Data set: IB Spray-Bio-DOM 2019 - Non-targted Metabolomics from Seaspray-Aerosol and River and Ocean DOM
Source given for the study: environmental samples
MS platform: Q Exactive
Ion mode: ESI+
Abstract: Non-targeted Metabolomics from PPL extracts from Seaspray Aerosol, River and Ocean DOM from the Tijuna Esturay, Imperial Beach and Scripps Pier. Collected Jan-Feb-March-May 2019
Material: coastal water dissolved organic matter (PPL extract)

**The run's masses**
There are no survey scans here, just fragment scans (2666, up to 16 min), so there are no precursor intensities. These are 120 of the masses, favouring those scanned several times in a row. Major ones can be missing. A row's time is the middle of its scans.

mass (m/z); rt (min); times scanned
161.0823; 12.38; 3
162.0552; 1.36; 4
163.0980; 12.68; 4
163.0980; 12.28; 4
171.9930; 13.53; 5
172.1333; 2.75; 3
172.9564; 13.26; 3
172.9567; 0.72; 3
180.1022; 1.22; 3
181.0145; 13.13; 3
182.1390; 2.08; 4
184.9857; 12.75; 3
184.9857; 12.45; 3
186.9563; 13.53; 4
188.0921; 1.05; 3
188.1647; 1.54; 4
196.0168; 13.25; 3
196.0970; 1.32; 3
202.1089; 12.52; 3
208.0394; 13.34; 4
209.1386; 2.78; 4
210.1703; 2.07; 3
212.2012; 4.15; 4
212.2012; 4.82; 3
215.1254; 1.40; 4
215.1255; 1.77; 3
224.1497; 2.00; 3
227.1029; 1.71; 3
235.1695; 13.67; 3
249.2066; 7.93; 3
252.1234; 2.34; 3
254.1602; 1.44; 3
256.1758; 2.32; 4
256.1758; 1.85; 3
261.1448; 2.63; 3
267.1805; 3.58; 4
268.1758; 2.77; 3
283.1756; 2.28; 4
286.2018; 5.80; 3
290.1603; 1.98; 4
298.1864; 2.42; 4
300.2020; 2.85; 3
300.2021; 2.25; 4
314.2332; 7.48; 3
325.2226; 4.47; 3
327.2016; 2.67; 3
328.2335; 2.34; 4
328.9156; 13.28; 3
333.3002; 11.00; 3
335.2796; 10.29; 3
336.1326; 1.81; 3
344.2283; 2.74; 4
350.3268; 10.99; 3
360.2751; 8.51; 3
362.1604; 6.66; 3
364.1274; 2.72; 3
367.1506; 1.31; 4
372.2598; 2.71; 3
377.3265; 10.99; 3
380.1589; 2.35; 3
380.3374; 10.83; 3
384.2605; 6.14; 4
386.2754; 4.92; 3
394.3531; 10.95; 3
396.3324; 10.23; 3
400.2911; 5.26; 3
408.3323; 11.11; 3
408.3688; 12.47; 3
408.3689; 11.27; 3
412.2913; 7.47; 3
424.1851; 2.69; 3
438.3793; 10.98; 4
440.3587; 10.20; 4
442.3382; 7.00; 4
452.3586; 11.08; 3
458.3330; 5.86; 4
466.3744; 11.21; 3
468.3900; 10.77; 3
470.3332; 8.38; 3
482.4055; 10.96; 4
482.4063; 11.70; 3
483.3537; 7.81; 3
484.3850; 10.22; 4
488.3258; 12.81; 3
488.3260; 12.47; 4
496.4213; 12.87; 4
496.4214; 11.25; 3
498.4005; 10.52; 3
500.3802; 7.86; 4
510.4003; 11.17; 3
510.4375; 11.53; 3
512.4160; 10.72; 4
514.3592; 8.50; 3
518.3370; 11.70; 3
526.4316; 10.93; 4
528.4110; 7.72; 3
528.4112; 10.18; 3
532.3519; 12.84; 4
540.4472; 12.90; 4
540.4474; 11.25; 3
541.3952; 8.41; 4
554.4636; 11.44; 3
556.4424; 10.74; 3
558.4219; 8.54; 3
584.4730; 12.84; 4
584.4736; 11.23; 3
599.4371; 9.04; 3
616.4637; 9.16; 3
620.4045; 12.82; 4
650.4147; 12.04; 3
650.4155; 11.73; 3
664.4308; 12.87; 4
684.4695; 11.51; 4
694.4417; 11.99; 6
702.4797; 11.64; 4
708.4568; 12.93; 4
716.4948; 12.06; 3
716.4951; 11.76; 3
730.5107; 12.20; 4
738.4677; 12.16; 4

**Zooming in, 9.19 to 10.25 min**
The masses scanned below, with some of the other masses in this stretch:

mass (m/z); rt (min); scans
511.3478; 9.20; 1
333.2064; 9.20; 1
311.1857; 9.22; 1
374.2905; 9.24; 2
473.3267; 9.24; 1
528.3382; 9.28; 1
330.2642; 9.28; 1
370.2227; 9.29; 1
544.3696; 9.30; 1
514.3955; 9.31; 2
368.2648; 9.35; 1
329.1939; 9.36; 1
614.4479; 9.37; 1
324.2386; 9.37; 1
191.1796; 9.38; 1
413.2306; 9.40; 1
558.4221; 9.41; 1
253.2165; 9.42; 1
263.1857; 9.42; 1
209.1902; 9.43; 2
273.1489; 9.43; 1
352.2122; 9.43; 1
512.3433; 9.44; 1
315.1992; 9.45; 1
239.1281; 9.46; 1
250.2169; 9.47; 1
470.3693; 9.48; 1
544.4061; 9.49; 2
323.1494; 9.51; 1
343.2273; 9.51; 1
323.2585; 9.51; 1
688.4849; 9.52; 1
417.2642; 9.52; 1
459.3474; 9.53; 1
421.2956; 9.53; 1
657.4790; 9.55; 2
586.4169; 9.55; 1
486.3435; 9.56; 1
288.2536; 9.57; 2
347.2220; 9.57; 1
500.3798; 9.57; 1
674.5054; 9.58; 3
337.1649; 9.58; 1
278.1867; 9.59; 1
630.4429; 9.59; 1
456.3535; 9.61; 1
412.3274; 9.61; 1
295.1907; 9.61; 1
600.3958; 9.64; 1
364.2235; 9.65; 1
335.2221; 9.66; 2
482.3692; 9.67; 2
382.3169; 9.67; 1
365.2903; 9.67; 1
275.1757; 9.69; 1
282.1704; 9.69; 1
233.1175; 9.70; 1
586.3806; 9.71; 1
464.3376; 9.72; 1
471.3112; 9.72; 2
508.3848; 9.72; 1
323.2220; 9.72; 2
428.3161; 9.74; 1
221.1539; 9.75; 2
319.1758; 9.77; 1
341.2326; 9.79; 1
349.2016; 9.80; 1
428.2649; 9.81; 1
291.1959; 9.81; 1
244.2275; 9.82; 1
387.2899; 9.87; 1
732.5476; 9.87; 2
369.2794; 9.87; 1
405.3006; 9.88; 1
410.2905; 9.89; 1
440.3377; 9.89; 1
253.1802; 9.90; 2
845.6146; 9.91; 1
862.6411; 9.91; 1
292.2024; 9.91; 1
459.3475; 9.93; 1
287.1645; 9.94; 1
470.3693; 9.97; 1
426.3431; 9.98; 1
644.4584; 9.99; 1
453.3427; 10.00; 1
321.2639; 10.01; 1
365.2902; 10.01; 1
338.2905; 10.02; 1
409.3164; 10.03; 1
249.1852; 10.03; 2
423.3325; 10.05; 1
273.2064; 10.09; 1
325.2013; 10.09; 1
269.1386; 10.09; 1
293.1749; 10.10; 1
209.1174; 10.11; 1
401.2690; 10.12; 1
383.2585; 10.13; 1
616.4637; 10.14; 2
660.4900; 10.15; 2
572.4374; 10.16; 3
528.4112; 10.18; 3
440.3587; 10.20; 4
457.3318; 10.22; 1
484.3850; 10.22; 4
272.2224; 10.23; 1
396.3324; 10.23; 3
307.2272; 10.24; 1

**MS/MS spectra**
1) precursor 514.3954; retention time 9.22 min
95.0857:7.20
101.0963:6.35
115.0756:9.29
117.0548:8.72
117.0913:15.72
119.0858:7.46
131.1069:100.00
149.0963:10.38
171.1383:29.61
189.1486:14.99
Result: Ion C25H56NO9+, likely [M+NH4]+ of C25H52O9; structure open. Confidence 0.94.
Assigned peaks: 189.1486 = C10H21O3+ | 171.1383 = C10H19O2+ | 149.0963 = C10H13O+ | 131.1069 = C7H15O2+ | 119.0858 = C9H11+ | 117.0913 = C6H13O2+ | 117.0548 = C5H9O3+ | 115.0756 = C6H11O2+ | 101.0963 = C6H13O+ | 95.0857 = C7H11+

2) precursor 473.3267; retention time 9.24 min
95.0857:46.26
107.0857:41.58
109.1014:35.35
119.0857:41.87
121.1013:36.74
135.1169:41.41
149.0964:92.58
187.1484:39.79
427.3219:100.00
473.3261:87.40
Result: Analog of Platanic acid (CC(=O)C1CCC2(C(=O)O)CCC3(C)C(CCC4C5(C)CCC(O)C(C)(C)C5CCC43C)C12); mass difference +13.9793, +O -H2. Likely C29H44O5, observed as [M+H]+. Most simply CH2 oxidized to a carbonyl, position undetermined. The scaffold is a hypothesis.
Assigned peaks: 473.3261 = C29H45O5+ precursor | 427.3219 = C28H43O3+ | 187.1484 = C14H19+ | 149.0964 = C10H13O+ | 135.1169 = C10H15+ | 121.1013 = C9H13+ | 119.0857 = C9H11+ | 109.1014 = C8H13+ | 107.0857 = C8H11+ | 95.0857 = C7H11+

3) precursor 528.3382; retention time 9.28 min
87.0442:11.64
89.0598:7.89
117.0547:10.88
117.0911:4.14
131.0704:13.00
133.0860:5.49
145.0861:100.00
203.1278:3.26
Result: Ion C24H50NO11+, likely [M+NH4]+ of C24H46O11; structure open. Confidence 0.96.
Ranked candidates for C24H46O11 [M+NH4]+: C=CCOCCOCCOCCOCCOCCOCCOCCOCCOCCC(=O)OCC, p=13% | CCOC(=O)CCOCCOCCOCCOCCOCCOCCOCCOC1CCCCO1, p=12% | other, p=75%
Assigned peaks: 145.0861 = C7H13O3+ | 133.0860 = C6H13O3+ | 131.0704 = C6H11O3+ | 117.0911 = C6H13O2+ | 117.0547 = C5H9O3+ | 89.0598 = C4H9O2+ | 87.0442 = C4H7O2+

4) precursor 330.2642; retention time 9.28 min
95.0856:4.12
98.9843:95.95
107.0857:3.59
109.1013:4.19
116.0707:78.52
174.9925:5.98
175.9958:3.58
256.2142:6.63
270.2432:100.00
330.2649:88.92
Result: Ion C18H36NO4+, likely [M+H]+ of C18H35NO4; structure open. Confidence 0.82.
Ranked candidates for C18H35NO4 [M+H]+: CCCCCCCCCCCCNC(C(=O)O)C(C)OC(C)=O, p=14% | other, p=86%
Assigned peaks: 330.2649 = C18H36NO4+ precursor | 270.2432 = C16H32NO2+ | 116.0707 = C5H10NO2+ | 109.1013 = C8H13+ | 95.0856 = C7H11+

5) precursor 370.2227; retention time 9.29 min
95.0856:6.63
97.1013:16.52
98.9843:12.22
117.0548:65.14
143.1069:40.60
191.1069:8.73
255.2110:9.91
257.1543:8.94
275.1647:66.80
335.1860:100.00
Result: Ion C19H32NO6+, likely [M+NH4]+ of C19H28O6; structure open. Confidence 0.97.
Assigned peaks: 335.1860 = C19H27O5+ | 275.1647 = C17H23O3+ | 257.1543 = C17H21O2+ | 191.1069 = C12H15O2+ | 143.1069 = C8H15O2+ | 117.0548 = C5H9O3+ | 97.1013 = C7H13+ | 95.0856 = C7H11+

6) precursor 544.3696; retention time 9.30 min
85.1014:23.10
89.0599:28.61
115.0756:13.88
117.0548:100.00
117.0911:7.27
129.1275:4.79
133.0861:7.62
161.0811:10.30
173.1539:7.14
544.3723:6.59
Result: Ion C25H54NO11+, likely [M+NH4]+ of C25H50O11; structure open. Confidence 0.99.
Ranked candidates for C25H50O11 [M+NH4]+: CCCCCCOCCOCCOCCOCCOCCOCCOCCOCCOCC(=O)OC, p=49% | CCCCCCOCCOCCOCCOCCOCCOCCOCCOCCOCCC(=O)O, p=14% | other, p=37%
Assigned peaks: 544.3723 = C25H54NO11+ precursor | 173.1539 = C10H21O2+ | 161.0811 = C7H13O4+ | 133.0861 = C6H13O3+ | 129.1275 = C8H17O+ | 117.0911 = C6H13O2+ | 117.0548 = C5H9O3+ | 115.0756 = C6H11O2+ | 89.0599 = C4H9O2+ | 85.1014 = C6H13+

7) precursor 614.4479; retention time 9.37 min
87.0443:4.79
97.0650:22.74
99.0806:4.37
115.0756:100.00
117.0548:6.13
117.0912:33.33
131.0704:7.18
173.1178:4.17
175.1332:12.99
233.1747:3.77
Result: Ion C30H64NO11+, likely [M+NH4]+ of C30H60O11; structure open. Confidence 0.95.
Ranked candidates for C30H60O11 [M+NH4]+: CC(O)COC(C)COC(C)COC(C)COC(C)COC(C)COC(C)COC(C)COC(C)COCC1CO1 (in silico), p=14% | CC(CO)OCC(C)OCC(C)OCC(C)OCC(C)OCC(C)OCC(C)OCC(C)OCC(C)OCC1CO1 (in silico), p=3% | other, p=83%
Assigned peaks: 175.1332 = C9H19O3+ | 173.1178 = C9H17O3+ | 131.0704 = C6H11O3+ | 117.0912 = C6H13O2+ | 117.0548 = C5H9O3+ | 115.0756 = C6H11O2+ | 99.0806 = C6H11O+ | 97.0650 = C6H9O+ | 87.0443 = C4H7O2+

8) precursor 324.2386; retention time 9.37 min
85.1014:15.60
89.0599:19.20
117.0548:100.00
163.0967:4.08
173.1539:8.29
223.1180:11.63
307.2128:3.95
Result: Ion C15H34NO6+, likely [M+NH4]+ of C15H30O6; structure open. Confidence 0.99.
Ranked candidates for C15H30O6 [M+NH4]+: methyl 2-[2-[2-(2-hexoxyethoxy)ethoxy]ethoxy]acetate, CCCCCCOCCOCCOCCOCC(=O)OC (in silico), p=22% | other, p=78%
Assigned peaks: 223.1180 = C9H19O6+ | 173.1539 = C10H21O2+ | 163.0967 = C7H15O4+ | 117.0548 = C5H9O3+ | 89.0599 = C4H9O2+ | 85.1014 = C6H13+

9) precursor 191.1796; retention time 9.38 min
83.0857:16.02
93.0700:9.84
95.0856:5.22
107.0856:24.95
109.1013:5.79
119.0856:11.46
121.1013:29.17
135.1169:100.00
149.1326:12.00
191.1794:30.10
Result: Ion formula C14H23+; adduct and structure open. Confidence 1.00.
Assigned peaks: 191.1794 = C14H23+ precursor | 149.1326 = C11H17+ | 135.1169 = C10H15+ | 121.1013 = C9H13+ | 119.0856 = C9H11+ | 109.1013 = C8H13+ | 107.0856 = C8H11+ | 95.0856 = C7H11+ | 93.0700 = C7H9+ | 83.0857 = C6H11+

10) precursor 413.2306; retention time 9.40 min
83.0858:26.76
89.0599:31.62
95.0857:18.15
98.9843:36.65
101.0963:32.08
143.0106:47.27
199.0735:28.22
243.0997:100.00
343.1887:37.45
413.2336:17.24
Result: Ion C18H38O8P+, likely [M+H]+ of C18H37O8P; structure open. Confidence 0.90.
Assigned peaks: 413.2336 = C18H38O8P+ precursor | 343.1887 = C14H32O7P+ | 243.0997 = C8H20O6P+ | 199.0735 = C6H16O5P+ | 143.0106 = C2H8O5P+ | 101.0963 = C6H13O+ | 98.9843 = H4O4P+ | 95.0857 = C7H11+ | 89.0599 = C4H9O2+ | 83.0858 = C6H11+

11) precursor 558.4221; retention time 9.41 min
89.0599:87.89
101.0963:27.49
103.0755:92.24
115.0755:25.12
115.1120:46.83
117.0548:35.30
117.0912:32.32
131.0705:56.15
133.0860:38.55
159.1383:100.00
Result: Ion C27H60NO10+, likely [M+NH4]+ of C27H56O10; structure open. Confidence 0.91.
Ranked candidates for C27H56O10 [M+NH4]+: CCCCCOCCOCCOCCOCCOCCOCCOCCOCCOCCOCCCC, p=11% | other, p=89%
Assigned peaks: 159.1383 = C9H19O2+ | 133.0860 = C6H13O3+ | 131.0705 = C6H11O3+ | 117.0912 = C6H13O2+ | 117.0548 = C5H9O3+ | 115.1120 = C7H15O+ | 115.0755 = C6H11O2+ | 103.0755 = C5H11O2+ | 101.0963 = C6H13O+ | 89.0599 = C4H9O2+

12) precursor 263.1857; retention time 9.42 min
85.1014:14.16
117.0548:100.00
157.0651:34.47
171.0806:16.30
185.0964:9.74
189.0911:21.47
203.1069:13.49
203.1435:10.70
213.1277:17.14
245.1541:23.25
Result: Ion formula C13H27O5+; adduct and structure open. Another ion of the same compound would help confirm this. Some main peaks are unassigned, so the spectrum may be mixed.

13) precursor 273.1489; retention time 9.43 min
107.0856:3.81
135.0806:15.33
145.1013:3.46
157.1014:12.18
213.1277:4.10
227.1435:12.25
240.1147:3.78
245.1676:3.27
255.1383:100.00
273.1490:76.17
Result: Ion formula C17H21O3+; adduct and structure open. Confidence 1.00.
Assigned peaks: 273.1490 = C17H21O3+ precursor | 255.1383 = C17H19O2+ | 227.1435 = C16H19O+ | 213.1277 = C15H17O+ | 157.1014 = C12H13+ | 135.0806 = C9H11O+

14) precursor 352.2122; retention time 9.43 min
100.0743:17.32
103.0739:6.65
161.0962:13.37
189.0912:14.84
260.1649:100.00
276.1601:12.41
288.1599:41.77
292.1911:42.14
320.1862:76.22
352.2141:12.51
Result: Ion C19H30NO5+, likely [M+H]+ of C19H29NO5; structure open. Confidence 0.88.
Assigned peaks: 352.2141 = C19H30NO5+ precursor | 320.1862 = C18H26NO4+ | 292.1911 = C17H26NO3+ | 288.1599 = C17H22NO3+ | 276.1601 = C16H22NO3+ | 260.1649 = C16H22NO2+ | 189.0912 = C12H13O2+ | 161.0962 = C11H13O+

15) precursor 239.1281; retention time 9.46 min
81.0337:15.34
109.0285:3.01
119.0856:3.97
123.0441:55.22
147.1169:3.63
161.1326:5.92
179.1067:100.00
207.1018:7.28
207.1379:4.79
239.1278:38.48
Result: Ion C13H19O4+, likely [M+H]+ of C13H18O4; structure open. Confidence 0.98.
Assigned peaks: 239.1278 = C13H19O4+ precursor | 207.1018 = C12H15O3+ | 179.1067 = C11H15O2+ | 161.1326 = C12H17+ | 123.0441 = C7H7O2+ | 81.0337 = C5H5O+

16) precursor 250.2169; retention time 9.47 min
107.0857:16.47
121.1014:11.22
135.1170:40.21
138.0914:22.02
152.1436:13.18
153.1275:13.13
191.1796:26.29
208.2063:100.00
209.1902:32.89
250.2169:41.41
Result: Ion formula C16H28NO+; adduct and structure open. Confidence 0.99.
Assigned peaks: 250.2169 = C16H28NO+ precursor | 209.1902 = C14H25O+ | 208.2063 = C14H26N+ | 191.1796 = C14H23+ | 153.1275 = C10H17O+ | 152.1436 = C10H18N+ | 138.0914 = C8H12NO+ | 135.1170 = C10H15+ | 121.1014 = C9H13+ | 107.0857 = C8H11+

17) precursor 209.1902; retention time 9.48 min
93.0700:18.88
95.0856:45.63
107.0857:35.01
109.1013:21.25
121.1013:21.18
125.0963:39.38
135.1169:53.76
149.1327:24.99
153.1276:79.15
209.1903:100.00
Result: Ion formula C14H25O+; adduct and structure open. Confidence 1.00.
Assigned peaks: 209.1903 = C14H25O+ precursor | 153.1276 = C10H17O+ | 149.1327 = C11H17+ | 135.1169 = C10H15+ | 125.0963 = C8H13O+ | 121.1013 = C9H13+ | 109.1013 = C8H13+ | 107.0857 = C8H11+ | 95.0856 = C7H11+ | 93.0700 = C7H9+

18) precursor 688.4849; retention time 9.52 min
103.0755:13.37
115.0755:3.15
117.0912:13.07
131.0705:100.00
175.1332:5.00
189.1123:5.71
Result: Ion C33H70NO13+, likely [M+NH4]+ of C33H66O13; structure open. Confidence 0.98.
Ranked candidates for C33H66O13 [M+NH4]+: CC(O)COC(C)COC(C)COC(C)COC(C)COC(C)COC(C)COC(C)COC(C)COC(C)COC(C)C(=O)O (in silico), p=12% | CC(O)COC(C)COC(C)COC(C)COC(C)COC(C)COC(C)COC(C)COC(C)COC(C)COCCC(=O)O, p=6% | other, p=82%
Assigned peaks: 189.1123 = C9H17O4+ | 175.1332 = C9H19O3+ | 131.0705 = C6H11O3+ | 117.0912 = C6H13O2+ | 103.0755 = C5H11O2+

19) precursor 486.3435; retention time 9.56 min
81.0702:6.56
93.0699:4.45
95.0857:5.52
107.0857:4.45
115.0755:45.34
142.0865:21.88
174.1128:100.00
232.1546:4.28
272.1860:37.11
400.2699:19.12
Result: Ion formula probably C26H48NO7+. Confidence 0.61.
Assigned peaks: 400.2699 = C21H38NO6+ | 272.1860 = C14H26NO4+ | 232.1546 = C11H22NO4+ | 174.1128 = C8H16NO3+ | 142.0865 = C7H12NO2+ | 115.0755 = C6H11O2+ | 107.0857 = C8H11+ | 95.0857 = C7H11+ | 93.0699 = C7H9+ | 81.0702 = C6H9+

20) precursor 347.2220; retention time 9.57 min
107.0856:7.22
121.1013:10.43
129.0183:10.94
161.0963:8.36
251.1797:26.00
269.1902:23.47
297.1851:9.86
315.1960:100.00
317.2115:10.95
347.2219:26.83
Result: Ion C21H31O4+, likely [M+H]+ of C21H30O4; structure open. Confidence 0.95.
Assigned peaks: 347.2219 = C21H31O4+ precursor | 317.2115 = C20H29O3+ | 315.1960 = C20H27O3+ | 297.1851 = C20H25O2+ | 269.1902 = C19H25O+ | 251.1797 = C19H23+ | 161.0963 = C11H13O+ | 129.0183 = C5H5O4+ | 121.1013 = C9H13+ | 107.0856 = C8H11+

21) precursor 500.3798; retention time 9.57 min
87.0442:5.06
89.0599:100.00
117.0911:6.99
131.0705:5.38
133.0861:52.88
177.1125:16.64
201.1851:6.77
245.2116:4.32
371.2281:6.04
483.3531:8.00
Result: Ion C24H54NO9+, likely [M+NH4]+ of C24H50O9; structure open. Confidence 1.00.
Ranked candidates for C24H50O9 [M+NH4]+: CCCCCCCCOCCOCCOCCOCCOCCOCCOCCOCCO, p=47% | CCCCC(CC)COCCOCCOCCOCCOCCOCCOCCOCCO, p=5% | other, p=48%
Assigned peaks: 483.3531 = C24H51O9+ | 371.2281 = C16H35O9+ | 245.2116 = C14H29O3+ | 201.1851 = C12H25O2+ | 177.1125 = C8H17O4+ | 133.0861 = C6H13O3+ | 131.0705 = C6H11O3+ | 117.0911 = C6H13O2+ | 89.0599 = C4H9O2+ | 87.0442 = C4H7O2+

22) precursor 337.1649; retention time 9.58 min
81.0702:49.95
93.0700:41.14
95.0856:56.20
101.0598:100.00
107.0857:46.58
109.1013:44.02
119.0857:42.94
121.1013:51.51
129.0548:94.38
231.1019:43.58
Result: Ion formula C18H25O6+; adduct and structure open. Confidence 0.91.
Assigned peaks: 231.1019 = C14H15O3+ | 129.0548 = C6H9O3+ | 121.1013 = C9H13+ | 119.0857 = C9H11+ | 109.1013 = C8H13+ | 107.0857 = C8H11+ | 101.0598 = C5H9O2+ | 95.0856 = C7H11+ | 93.0700 = C7H9+ | 81.0702 = C6H9+

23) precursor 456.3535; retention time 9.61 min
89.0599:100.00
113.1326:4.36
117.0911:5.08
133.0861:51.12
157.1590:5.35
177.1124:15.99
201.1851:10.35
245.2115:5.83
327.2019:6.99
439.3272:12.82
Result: Ion C22H50NO8+, likely [M+NH4]+ of C22H46O8; structure open. Confidence 0.99. Class: Organooxygen compounds.
Ranked candidates for C22H46O8 [M+NH4]+: CCCCCCCCOCCOCCOCCOCCOCCOCCOCCO, p=50% | CCCCC(CC)COCCOCCOCCOCCOCCOCCOCCO, p=7% | other, p=43%
Assigned peaks: 439.3272 = C22H47O8+ | 327.2019 = C14H31O8+ | 245.2115 = C14H29O3+ | 201.1851 = C12H25O2+ | 177.1124 = C8H17O4+ | 157.1590 = C10H21O+ | 133.0861 = C6H13O3+ | 117.0911 = C6H13O2+ | 113.1326 = C8H17+ | 89.0599 = C4H9O2+

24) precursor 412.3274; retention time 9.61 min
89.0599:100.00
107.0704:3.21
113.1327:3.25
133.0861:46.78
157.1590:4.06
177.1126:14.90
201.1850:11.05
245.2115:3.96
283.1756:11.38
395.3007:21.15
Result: Ion C20H46NO7+, likely [M+NH4]+ of C20H42O7; structure open. Confidence 0.99. Class: Organooxygen compounds.
Ranked candidates for C20H42O7 [M+NH4]+: CCCCCCCCOCCOCCOCCOCCOCCOCCO, p=38% | CCCCC(CC)COCCOCCOCCOCCOCCOCCO, p=4% | other, p=58%
Assigned peaks: 395.3007 = C20H43O7+ | 283.1756 = C12H27O7+ | 201.1850 = C12H25O2+ | 177.1126 = C8H17O4+ | 157.1590 = C10H21O+ | 133.0861 = C6H13O3+ | 89.0599 = C4H9O2+

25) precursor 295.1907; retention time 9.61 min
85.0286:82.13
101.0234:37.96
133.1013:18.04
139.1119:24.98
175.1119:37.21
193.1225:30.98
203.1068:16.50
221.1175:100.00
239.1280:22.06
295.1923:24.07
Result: Ion C17H27O4+, likely [M+H]+ of C17H26O4; structure open. Confidence 0.85.
Assigned peaks: 295.1923 = C17H27O4+ precursor | 239.1280 = C13H19O4+ | 221.1175 = C13H17O3+ | 193.1225 = C12H17O2+ | 175.1119 = C12H15O+ | 139.1119 = C9H15O+ | 133.1013 = C10H13+ | 101.0234 = C4H5O3+ | 85.0286 = C4H5O2+

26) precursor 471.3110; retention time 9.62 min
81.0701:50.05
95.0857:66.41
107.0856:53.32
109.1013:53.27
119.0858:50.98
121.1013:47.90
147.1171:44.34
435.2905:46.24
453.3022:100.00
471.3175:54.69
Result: Mass differences fit 2 H2O to 435.2905. Small ions: 147.1171 C11H15+, 121.1013 C9H13+, 119.0858 C9H11+, 109.1013 C8H13+, 107.0856 C8H11+, 95.0857 C7H11+, 81.0701 C6H9+.

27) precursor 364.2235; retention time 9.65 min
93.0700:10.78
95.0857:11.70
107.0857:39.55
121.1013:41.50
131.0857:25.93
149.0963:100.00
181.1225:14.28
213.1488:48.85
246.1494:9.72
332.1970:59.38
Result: Ion C19H30N3O4+, likely [M+H]+ of C19H29N3O4; structure open. Confidence 0.77.
Assigned peaks: 332.1970 = C18H26N3O3+ | 246.1494 = C15H20NO2+ | 213.1488 = C12H21O3+ | 181.1225 = C11H17O2+ | 149.0963 = C10H13O+ | 131.0857 = C10H11+ | 121.1013 = C9H13+ | 107.0857 = C8H11+ | 95.0857 = C7H11+ | 93.0700 = C7H9+

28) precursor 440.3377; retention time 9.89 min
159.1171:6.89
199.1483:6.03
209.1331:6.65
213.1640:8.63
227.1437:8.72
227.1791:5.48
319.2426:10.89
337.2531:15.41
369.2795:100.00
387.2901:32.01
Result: Tentative: Cholic Acid, Methyl Ester (C25H42O5, [M+NH4]+), CC12C(O)CC3C(C(O)CC4CC(O)CCC43C)C1CCC2C(C)CCC(=O)OC, or a close isomer.
Assigned peaks: 387.2901 = C25H39O3+ | 369.2795 = C25H37O2+ | 337.2531 = C24H33O+ | 213.1640 = C16H21+ | 209.1331 = C16H17+ | 199.1483 = C15H19+ | 159.1171 = C12H15+

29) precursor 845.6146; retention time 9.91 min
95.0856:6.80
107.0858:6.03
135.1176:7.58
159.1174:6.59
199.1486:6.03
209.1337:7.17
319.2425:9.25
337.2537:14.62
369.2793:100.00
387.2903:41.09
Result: Comes out with scan 28, and together they fit one molecule, C25H42O5, as [M+NH4]+ there and [2M+H]+ here. That would make the ion C50H85O10+.
Assigned peaks: 387.2903 = C25H39O3+ | 369.2793 = C25H37O2+ | 337.2537 = C24H33O+ | 319.2425 = C24H31+ | 209.1337 = C16H17+ | 199.1486 = C15H19+ | 159.1174 = C12H15+ | 135.1176 = C10H15+ | 107.0858 = C8H11+ | 95.0856 = C7H11+

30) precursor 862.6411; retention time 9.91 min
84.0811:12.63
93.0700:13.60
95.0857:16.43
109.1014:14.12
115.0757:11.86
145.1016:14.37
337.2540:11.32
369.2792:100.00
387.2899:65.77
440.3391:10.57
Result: Appears at about the same time as scan 28, and the two masses fit one molecule, C25H42O5, as [M+NH4]+ there and [2M+NH4]+ here. Tentatively Cholic Acid, Methyl Ester, COC(=O)CCC(C)C1CCC2C3C(O)CC4CC(O)CCC4(C)C3CC(O)C12C or a related isomer (C25H42O5, [2M+NH4]+). Confidence 0.68. Class: Steroids and steroid derivatives. Another ion of the same compound would help confirm this.
Assigned peaks: 440.3391 = C25H46NO5+ | 387.2899 = C25H39O3+ | 369.2792 = C25H37O2+ | 337.2540 = C24H33O+ | 145.1016 = C11H13+ | 115.0757 = C6H11O2+ | 109.1014 = C8H13+ | 95.0857 = C7H11+ | 93.0700 = C7H9+ | 84.0811 = C5H10N+

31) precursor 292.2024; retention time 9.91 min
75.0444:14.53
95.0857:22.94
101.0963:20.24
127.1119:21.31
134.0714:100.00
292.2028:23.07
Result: Ion formula probably C16H26N3O2+. Confidence 0.85.
Assigned peaks: 292.2028 = C16H26N3O2+ precursor | 134.0714 = C7H8N3+ | 127.1119 = C8H15O+ | 101.0963 = C6H13O+ | 95.0857 = C7H11+ | 75.0444 = C3H7O2+

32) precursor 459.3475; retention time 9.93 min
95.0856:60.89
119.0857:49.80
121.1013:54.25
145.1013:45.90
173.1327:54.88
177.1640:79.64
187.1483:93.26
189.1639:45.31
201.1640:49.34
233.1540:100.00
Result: Ion C29H47O4+, likely [M+H]+ of C29H46O4; structure open. Confidence 0.97.
Assigned peaks: 233.1540 = C15H21O2+ | 201.1640 = C15H21+ | 189.1639 = C14H21+ | 187.1483 = C14H19+ | 177.1640 = C13H21+ | 173.1327 = C13H17+ | 145.1013 = C11H13+ | 121.1013 = C9H13+ | 119.0857 = C9H11+ | 95.0856 = C7H11+

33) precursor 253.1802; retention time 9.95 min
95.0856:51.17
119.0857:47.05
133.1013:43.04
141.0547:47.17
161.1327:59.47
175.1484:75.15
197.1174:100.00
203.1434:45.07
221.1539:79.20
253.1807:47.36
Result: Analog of Methyl jasmonate (CCC=CCC1C(=O)CCC1CC(=O)OC); mass difference +28.0313, +C2H4. Likely C15H24O3, observed as [M+H]+. The formula is firmer than the structure.
Assigned peaks: 253.1807 = C15H25O3+ precursor | 221.1539 = C14H21O2+ | 203.1434 = C14H19O+ | 197.1174 = C11H17O3+ | 175.1484 = C13H19+ | 161.1327 = C12H17+ | 133.1013 = C10H13+ | 119.0857 = C9H11+ | 95.0856 = C7H11+

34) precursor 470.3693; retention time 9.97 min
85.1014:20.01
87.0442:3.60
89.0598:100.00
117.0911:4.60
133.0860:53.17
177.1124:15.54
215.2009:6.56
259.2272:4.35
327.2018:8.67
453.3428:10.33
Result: [M+NH4]+ of C23H48O8; best candidate, uncertain: CCCCCCCCCOCCOCCOCCOCCOCCOCCOCCO. Confidence 0.62.
Ranked candidates for C23H48O8 [M+NH4]+: CCCCCCCCCOCCOCCOCCOCCOCCOCCOCCO, p=62% | other, p=38%
Assigned peaks: 453.3428 = C23H49O8+ | 327.2018 = C14H31O8+ | 215.2009 = C13H27O2+ | 177.1124 = C8H17O4+ | 133.0860 = C6H13O3+ | 117.0911 = C6H13O2+ | 89.0598 = C4H9O2+ | 85.1014 = C6H13+

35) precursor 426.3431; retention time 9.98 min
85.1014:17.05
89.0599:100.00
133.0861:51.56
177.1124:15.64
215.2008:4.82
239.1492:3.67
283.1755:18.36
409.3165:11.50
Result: [M+NH4]+ of C21H44O7; best candidate, uncertain: CCCCCCCCCOCCOCCOCCOCCOCCOCCO. Confidence 0.66.
Ranked candidates for C21H44O7 [M+NH4]+: CCCCCCCCCOCCOCCOCCOCCOCCOCCO, p=66% | other, p=34%
Assigned peaks: 409.3165 = C21H45O7+ | 283.1755 = C12H27O7+ | 215.2008 = C13H27O2+ | 177.1124 = C8H17O4+ | 133.0861 = C6H13O3+ | 89.0599 = C4H9O2+ | 85.1014 = C6H13+

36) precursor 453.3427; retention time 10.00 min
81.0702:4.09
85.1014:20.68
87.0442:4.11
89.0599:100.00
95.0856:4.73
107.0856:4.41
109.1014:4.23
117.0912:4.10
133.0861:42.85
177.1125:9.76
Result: Elutes with scan 34, and the two masses fit one molecule, C23H48O8, as [M+NH4]+ there and [M+H]+ here. The ion is then C23H49O8+.
Ranked candidates for C23H48O8 [M+H]+: CCCCCCCCCOCCOCCOCCOCCOCCOCCOCCO, p=37% | other, p=63%
Assigned peaks: 177.1125 = C8H17O4+ | 133.0861 = C6H13O3+ | 117.0912 = C6H13O2+ | 109.1014 = C8H13+ | 107.0856 = C8H11+ | 95.0856 = C7H11+ | 89.0599 = C4H9O2+ | 87.0442 = C4H7O2+ | 85.1014 = C6H13+ | 81.0702 = C6H9+

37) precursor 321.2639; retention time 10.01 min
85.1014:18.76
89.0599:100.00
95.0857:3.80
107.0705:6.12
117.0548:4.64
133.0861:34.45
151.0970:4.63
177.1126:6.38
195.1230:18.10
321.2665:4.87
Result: Tentatively 2-[2-[2-(2-nonoxyethoxy)ethoxy]ethoxy]ethanol, CCCCCCCCCOCCOCCOCCOCCO or a related isomer (C17H36O5, [M+H]+). Confidence 0.51. Class: Organooxygen compounds.
Ranked candidates for C17H36O5 [M+H]+: 2-[2-[2-(2-nonoxyethoxy)ethoxy]ethoxy]ethanol, CCCCCCCCCOCCOCCOCCOCCO, p=20% | other, p=80%
Assigned peaks: 321.2665 = C17H37O5+ precursor | 195.1230 = C8H19O5+ | 151.0970 = C6H15O4+ | 117.0548 = C5H9O3+ | 107.0705 = C4H11O3+ | 85.1014 = C6H13+

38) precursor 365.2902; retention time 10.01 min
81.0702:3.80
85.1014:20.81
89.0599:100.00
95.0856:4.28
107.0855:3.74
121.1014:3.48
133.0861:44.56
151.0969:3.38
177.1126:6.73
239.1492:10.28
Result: Ion C19H41O6+, likely [M+H]+ of C19H40O6; structure open. Confidence 0.98.
Ranked candidates for C19H40O6 [M+H]+: 3,6,9,12,15-Pentaoxatetracosan-1-ol, CCCCCCCCCOCCOCCOCCOCCOCCO, p=44% | CCCCCC(C)CCOCCOCCOCCOCCOCCO, p=6% | CCCCCCC(C)COCCOCCOCCOCCOCCO, p=4% | CC(C)CCCCCCOCCOCCOCCOCCOCCO, p=4% | CCC(C)CCCCCOCCOCCOCCOCCOCCO, p=3% | other, p=39%
Assigned peaks: 239.1492 = C10H23O6+ | 177.1126 = C8H17O4+ | 133.0861 = C6H13O3+ | 95.0856 = C7H11+ | 89.0599 = C4H9O2+ | 85.1014 = C6H13+

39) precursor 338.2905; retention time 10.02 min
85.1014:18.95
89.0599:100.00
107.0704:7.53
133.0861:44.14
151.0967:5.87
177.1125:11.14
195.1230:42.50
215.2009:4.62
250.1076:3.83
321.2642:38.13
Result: Comes out with scan 37, and together they fit one molecule, C17H36O5, as [M+H]+ there and [M+NH4]+ here. That would make the ion C17H40NO5+.
Ranked candidates for C17H36O5 [M+NH4]+: 2-[2-[2-(2-nonoxyethoxy)ethoxy]ethoxy]ethanol, CCCCCCCCCOCCOCCOCCOCCO, p=34% | 2-[2-[2-[2-(7-methyloctoxy)ethoxy]ethoxy]ethoxy]ethanol, CC(C)CCCCCCOCCOCCOCCOCCO, p=6% | other, p=60%
Assigned peaks: 321.2642 = C17H37O5+ | 195.1230 = C8H19O5+ | 151.0967 = C6H15O4+ | 107.0704 = C4H11O3+ | 85.1014 = C6H13+

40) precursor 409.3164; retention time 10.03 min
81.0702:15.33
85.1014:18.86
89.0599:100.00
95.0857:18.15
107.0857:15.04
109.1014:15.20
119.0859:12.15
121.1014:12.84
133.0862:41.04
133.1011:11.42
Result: Appears at about the same time as scan 35, and together they fit one molecule, C21H44O7, as [M+NH4]+ there and [M+H]+ here. So this ion is probably C21H45O7+.
Ranked candidates for C21H44O7 [M+H]+: CCCCCCCCCOCCOCCOCCOCCOCCOCCO, p=37% | other, p=63%
Assigned peaks: 133.1011 = C10H13+ | 133.0862 = C6H13O3+ | 121.1014 = C9H13+ | 119.0859 = C9H11+ | 109.1014 = C8H13+ | 107.0857 = C8H11+ | 95.0857 = C7H11+ | 89.0599 = C4H9O2+ | 85.1014 = C6H13+ | 81.0702 = C6H9+

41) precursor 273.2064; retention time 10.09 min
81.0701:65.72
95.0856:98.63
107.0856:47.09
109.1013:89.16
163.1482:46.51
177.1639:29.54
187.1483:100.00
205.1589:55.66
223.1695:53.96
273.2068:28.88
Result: A weak lead: FA 14:1;O2 methyl ester, C15H28O4, [M+H]+. Confidence 0.54.
Assigned peaks: 273.2068 = C15H29O4+ precursor | 223.1695 = C14H23O2+ | 205.1589 = C14H21O+ | 187.1483 = C14H19+ | 177.1639 = C13H21+ | 163.1482 = C12H19+ | 109.1013 = C8H13+ | 107.0856 = C8H11+ | 95.0856 = C7H11+ | 81.0701 = C6H9+

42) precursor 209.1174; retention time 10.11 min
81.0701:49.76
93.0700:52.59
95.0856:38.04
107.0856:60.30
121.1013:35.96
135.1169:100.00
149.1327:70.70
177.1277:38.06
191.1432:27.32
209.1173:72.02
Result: Level 3: related to the [M+H-H2O]+ ion of 5-(6-Methyl-6-hydroxyheptyl)furan-2(5H)-one, CC(C)(O)CCCCCC1C=CC(=O)O1, with +O -H2 (+13.9793 Da). Ion formula C12H17O3+. Treat the relationship as a lead only.
Assigned peaks: 209.1173 = C12H17O3+ precursor | 135.1169 = C10H15+ | 121.1013 = C9H13+ | 107.0856 = C8H11+ | 95.0856 = C7H11+ | 93.0700 = C7H9+ | 81.0701 = C6H9+

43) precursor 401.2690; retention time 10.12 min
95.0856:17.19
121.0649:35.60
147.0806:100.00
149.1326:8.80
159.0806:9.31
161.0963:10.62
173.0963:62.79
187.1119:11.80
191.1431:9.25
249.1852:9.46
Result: Ion formula C25H37O4+; adduct and structure open. Confidence 1.00.
Assigned peaks: 249.1852 = C16H25O2+ | 191.1431 = C13H19O+ | 187.1119 = C13H15O+ | 173.0963 = C12H13O+ | 161.0963 = C11H13O+ | 159.0806 = C11H11O+ | 149.1326 = C11H17+ | 147.0806 = C10H11O+ | 121.0649 = C8H9O+ | 95.0856 = C7H11+

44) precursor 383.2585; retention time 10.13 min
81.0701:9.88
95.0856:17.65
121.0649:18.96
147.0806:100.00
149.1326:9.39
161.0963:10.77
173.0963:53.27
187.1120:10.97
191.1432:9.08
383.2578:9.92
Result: Ion formula C25H35O3+; adduct and structure open. Confidence 1.00.
Assigned peaks: 383.2578 = C25H35O3+ precursor | 191.1432 = C13H19O+ | 187.1120 = C13H15O+ | 173.0963 = C12H13O+ | 161.0963 = C11H13O+ | 149.1326 = C11H17+ | 147.0806 = C10H11O+ | 121.0649 = C8H9O+ | 95.0856 = C7H11+ | 81.0701 = C6H9+

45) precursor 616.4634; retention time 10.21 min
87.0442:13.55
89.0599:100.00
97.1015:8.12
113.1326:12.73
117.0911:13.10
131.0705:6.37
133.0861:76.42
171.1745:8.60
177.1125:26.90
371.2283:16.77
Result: Ion C30H66NO11+, likely [M+NH4]+ of C30H62O11; structure open. Confidence 0.94.
Ranked candidates for C30H62O11 [M+NH4]+: CCCCCCCCCCC(O)COCCOCCOCCOCCOCCOCCOCCOCCOCCO, p=9% | CCCCCCCCOCC(C)OCC(C)OCCOCCOCCOCCOCCOCCOCCOCCO (in silico), p=9% | other, p=82%
Assigned peaks: 371.2283 = C16H35O9+ | 177.1125 = C8H17O4+ | 171.1745 = C11H23O+ | 133.0861 = C6H13O3+ | 131.0705 = C6H11O3+ | 117.0911 = C6H13O2+ | 113.1326 = C8H17+ | 97.1015 = C7H13+ | 89.0599 = C4H9O2+ | 87.0442 = C4H7O2+

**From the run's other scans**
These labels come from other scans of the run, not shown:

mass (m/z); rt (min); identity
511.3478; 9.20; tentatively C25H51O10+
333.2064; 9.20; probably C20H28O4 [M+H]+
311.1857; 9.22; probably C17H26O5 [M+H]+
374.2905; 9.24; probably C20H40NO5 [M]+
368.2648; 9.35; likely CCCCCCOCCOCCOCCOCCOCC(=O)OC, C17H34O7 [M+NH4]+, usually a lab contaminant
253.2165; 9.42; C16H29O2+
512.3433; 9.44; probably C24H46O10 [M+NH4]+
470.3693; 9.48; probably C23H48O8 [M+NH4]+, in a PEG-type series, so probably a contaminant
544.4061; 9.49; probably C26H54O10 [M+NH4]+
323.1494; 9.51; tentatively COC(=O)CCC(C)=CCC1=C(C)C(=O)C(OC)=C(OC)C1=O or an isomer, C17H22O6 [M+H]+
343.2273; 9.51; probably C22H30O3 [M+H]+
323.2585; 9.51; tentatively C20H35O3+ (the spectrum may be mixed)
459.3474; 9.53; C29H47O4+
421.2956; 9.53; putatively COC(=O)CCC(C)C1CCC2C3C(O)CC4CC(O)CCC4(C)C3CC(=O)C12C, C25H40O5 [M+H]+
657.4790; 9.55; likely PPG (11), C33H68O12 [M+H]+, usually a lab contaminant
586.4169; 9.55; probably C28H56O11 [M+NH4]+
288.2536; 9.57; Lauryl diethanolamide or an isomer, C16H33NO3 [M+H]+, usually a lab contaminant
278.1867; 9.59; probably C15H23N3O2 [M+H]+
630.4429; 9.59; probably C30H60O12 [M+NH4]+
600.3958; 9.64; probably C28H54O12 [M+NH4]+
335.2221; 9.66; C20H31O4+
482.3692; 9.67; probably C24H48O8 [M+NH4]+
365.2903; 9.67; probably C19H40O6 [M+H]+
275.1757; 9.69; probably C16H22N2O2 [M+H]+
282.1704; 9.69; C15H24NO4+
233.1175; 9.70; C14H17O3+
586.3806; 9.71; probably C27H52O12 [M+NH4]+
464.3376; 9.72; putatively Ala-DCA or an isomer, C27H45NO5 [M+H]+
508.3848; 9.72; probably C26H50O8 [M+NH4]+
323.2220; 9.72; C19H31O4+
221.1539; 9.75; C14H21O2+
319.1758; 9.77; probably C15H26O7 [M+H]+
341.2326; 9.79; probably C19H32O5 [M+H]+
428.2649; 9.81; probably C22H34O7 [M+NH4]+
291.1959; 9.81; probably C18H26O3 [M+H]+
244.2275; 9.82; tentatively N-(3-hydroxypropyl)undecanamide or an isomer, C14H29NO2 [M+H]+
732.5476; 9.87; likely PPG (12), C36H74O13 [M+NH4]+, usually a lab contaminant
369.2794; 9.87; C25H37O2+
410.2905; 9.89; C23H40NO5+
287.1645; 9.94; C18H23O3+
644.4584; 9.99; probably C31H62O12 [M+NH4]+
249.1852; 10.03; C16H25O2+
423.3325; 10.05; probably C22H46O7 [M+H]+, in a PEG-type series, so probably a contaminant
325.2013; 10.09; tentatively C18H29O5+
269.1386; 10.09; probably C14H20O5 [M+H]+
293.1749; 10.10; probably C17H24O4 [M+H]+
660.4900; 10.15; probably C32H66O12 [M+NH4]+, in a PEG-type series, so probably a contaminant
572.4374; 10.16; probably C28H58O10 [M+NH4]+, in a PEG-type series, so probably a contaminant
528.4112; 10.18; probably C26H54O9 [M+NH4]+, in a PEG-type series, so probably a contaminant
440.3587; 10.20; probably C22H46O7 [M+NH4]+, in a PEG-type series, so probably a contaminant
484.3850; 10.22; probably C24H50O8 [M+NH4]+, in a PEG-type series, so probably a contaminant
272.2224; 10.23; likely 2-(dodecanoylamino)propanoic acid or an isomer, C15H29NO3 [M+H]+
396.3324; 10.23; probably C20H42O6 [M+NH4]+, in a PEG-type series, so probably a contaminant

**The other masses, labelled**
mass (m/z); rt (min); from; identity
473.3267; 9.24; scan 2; probably C29H44O5 [M+H]+
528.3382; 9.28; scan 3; probably C24H46O11 [M+NH4]+
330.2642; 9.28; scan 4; probably C18H35NO4 [M+H]+
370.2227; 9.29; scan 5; probably C19H28O6 [M+NH4]+
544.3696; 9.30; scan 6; probably C25H50O11 [M+NH4]+, in a PEG-type series, so probably a contaminant
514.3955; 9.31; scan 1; probably C25H52O9 [M+NH4]+, in a PEG-type series, so probably a contaminant
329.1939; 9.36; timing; probably [M+Na]+ of the molecule that gives 324.2386 (C15H30O6), in a PEG-type series, so probably a contaminant
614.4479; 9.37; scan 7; probably C30H60O11 [M+NH4]+
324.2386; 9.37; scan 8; probably C15H30O6 [M+NH4]+, in a PEG-type series, so probably a contaminant
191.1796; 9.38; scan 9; C14H23+
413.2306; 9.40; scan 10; probably C18H37O8P [M+H]+
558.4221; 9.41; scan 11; probably C27H56O10 [M+NH4]+, in a PEG-type series, so probably a contaminant
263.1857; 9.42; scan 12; probably C13H27O5+ (the spectrum may be mixed)
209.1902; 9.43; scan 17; C14H25O+
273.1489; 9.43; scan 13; C17H21O3+
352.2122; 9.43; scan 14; probably C19H29NO5 [M+H]+
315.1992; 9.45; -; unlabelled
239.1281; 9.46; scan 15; probably C13H18O4 [M+H]+
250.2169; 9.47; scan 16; C16H28NO+
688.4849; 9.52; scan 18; probably C33H66O13 [M+NH4]+
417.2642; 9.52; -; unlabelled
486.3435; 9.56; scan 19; tentatively C26H48NO7+
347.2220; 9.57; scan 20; probably C21H30O4 [M+H]+
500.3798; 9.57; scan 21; probably C24H50O9 [M+NH4]+
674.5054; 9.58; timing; probably [M+NH4]+ of the molecule that gives 657.4790 (likely PPG (11)), usually a lab contaminant
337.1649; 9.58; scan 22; C18H25O6+
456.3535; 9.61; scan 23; probably C22H46O8 [M+NH4]+
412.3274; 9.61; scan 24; probably C20H42O7 [M+NH4]+
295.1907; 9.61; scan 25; probably C17H26O4 [M+H]+
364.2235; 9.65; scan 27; probably C19H29N3O4 [M+H]+
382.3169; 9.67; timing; probably [M+NH4]+ of the molecule that gives 365.2903 (C19H40O6)
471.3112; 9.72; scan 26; unlabelled
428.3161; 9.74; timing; probably [M+H-2H2O]+ of the molecule that gives 464.3376 (putatively Ala-DCA or an isomer)
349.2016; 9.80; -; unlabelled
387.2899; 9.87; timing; probably [M+H-2H2O]+ of the molecule that gives 440.3377 (tentatively Cholic Acid, Methyl Ester or an isomer)
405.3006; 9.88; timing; probably [M+H-H2O]+ of the molecule that gives 440.3377 (tentatively Cholic Acid, Methyl Ester or an isomer)
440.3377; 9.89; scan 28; tentatively Cholic Acid, Methyl Ester or an isomer, C25H42O5 [M+NH4]+
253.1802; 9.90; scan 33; probably C15H24O3 [M+H]+
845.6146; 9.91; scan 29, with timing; probably [2M+H]+ of the molecule that gives 440.3377 (tentatively Cholic Acid, Methyl Ester or an isomer)
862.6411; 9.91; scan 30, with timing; probably [2M+NH4]+ of the molecule that gives 440.3377 (tentatively Cholic Acid, Methyl Ester or an isomer)
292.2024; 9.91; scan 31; tentatively C16H26N3O2+
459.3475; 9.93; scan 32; probably C29H46O4 [M+H]+
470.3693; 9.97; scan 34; tentatively CCCCCCCCCOCCOCCOCCOCCOCCOCCOCCO, C23H48O8 [M+NH4]+, usually a lab contaminant
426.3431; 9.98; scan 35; tentatively CCCCCCCCCOCCOCCOCCOCCOCCOCCO, C21H44O7 [M+NH4]+, usually a lab contaminant
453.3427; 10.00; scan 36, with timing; probably [M+H]+ of the molecule that gives 470.3693 (tentatively CCCCCCCCCOCCOCCOCCOCCOCCOCCOCCO), usually a lab contaminant
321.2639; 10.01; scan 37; tentatively 2-[2-[2-(2-nonoxyethoxy)ethoxy]ethoxy]ethanol or an isomer, C17H36O5 [M+H]+, usually a lab contaminant
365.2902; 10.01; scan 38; probably C19H40O6 [M+H]+
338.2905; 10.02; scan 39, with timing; probably [M+NH4]+ of the molecule that gives 321.2639 (C17H36O5), usually a lab contaminant
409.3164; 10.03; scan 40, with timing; probably [M+H]+ of the molecule that gives 426.3431 (tentatively CCCCCCCCCOCCOCCOCCOCCOCCOCCO), usually a lab contaminant
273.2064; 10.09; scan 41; tentatively FA 14:1;O2 methyl ester, C15H28O4 [M+H]+
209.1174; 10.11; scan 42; C12H17O3+
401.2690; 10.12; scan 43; C25H37O4+
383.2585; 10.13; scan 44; C25H35O3+
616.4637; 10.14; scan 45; probably C30H62O11 [M+NH4]+, in a PEG-type series, so probably a contaminant
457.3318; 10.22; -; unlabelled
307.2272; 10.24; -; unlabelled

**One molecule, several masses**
- At 9.37 min, 2 masses probably come from one molecule, C15H30O6, in a PEG-type series, so probably a contaminant: 324.2386 [M+NH4]+ and 329.1939 [M+Na]+.
- At 9.55 min, 2 masses probably come from one molecule, likely PPG (11) (C33H68O12), usually a lab contaminant: 657.4790 [M+H]+ and 674.5054 [M+NH4]+.
- At 9.67 min, 2 masses probably come from one molecule, C19H40O6: 365.2903 [M+H]+ and 382.3169 [M+NH4]+.
- At 9.72 min, 2 masses probably come from one molecule, putatively Ala-DCA or an isomer (C27H45NO5): 464.3376 [M+H]+ and 428.3161 [M+H-2H2O]+.
- At 9.89 min, 5 masses probably come from one molecule, tentatively Cholic Acid, Methyl Ester or an isomer (C25H42O5): 440.3377 [M+NH4]+, 405.3006 [M+H-H2O]+, 387.2899 [M+H-2H2O]+, 845.6146 [2M+H]+ and 862.6411 [2M+NH4]+.
- At 9.97 min, 2 masses probably come from one molecule, tentatively CCCCCCCCCOCCOCCOCCOCCOCCOCCOCCO (C23H48O8), usually a lab contaminant: 470.3693 [M+NH4]+ and 453.3427 [M+H]+.
- At 9.98 min, 2 masses probably come from one molecule, tentatively CCCCCCCCCOCCOCCOCCOCCOCCOCCO (C21H44O7), usually a lab contaminant: 426.3431 [M+NH4]+ and 409.3164 [M+H]+.
- At 10.01 min, 2 masses probably come from one molecule, tentatively 2-[2-[2-(2-nonoxyethoxy)ethoxy]ethoxy]ethanol or an isomer (C17H36O5), usually a lab contaminant: 321.2639 [M+H]+ and 338.2905 [M+NH4]+.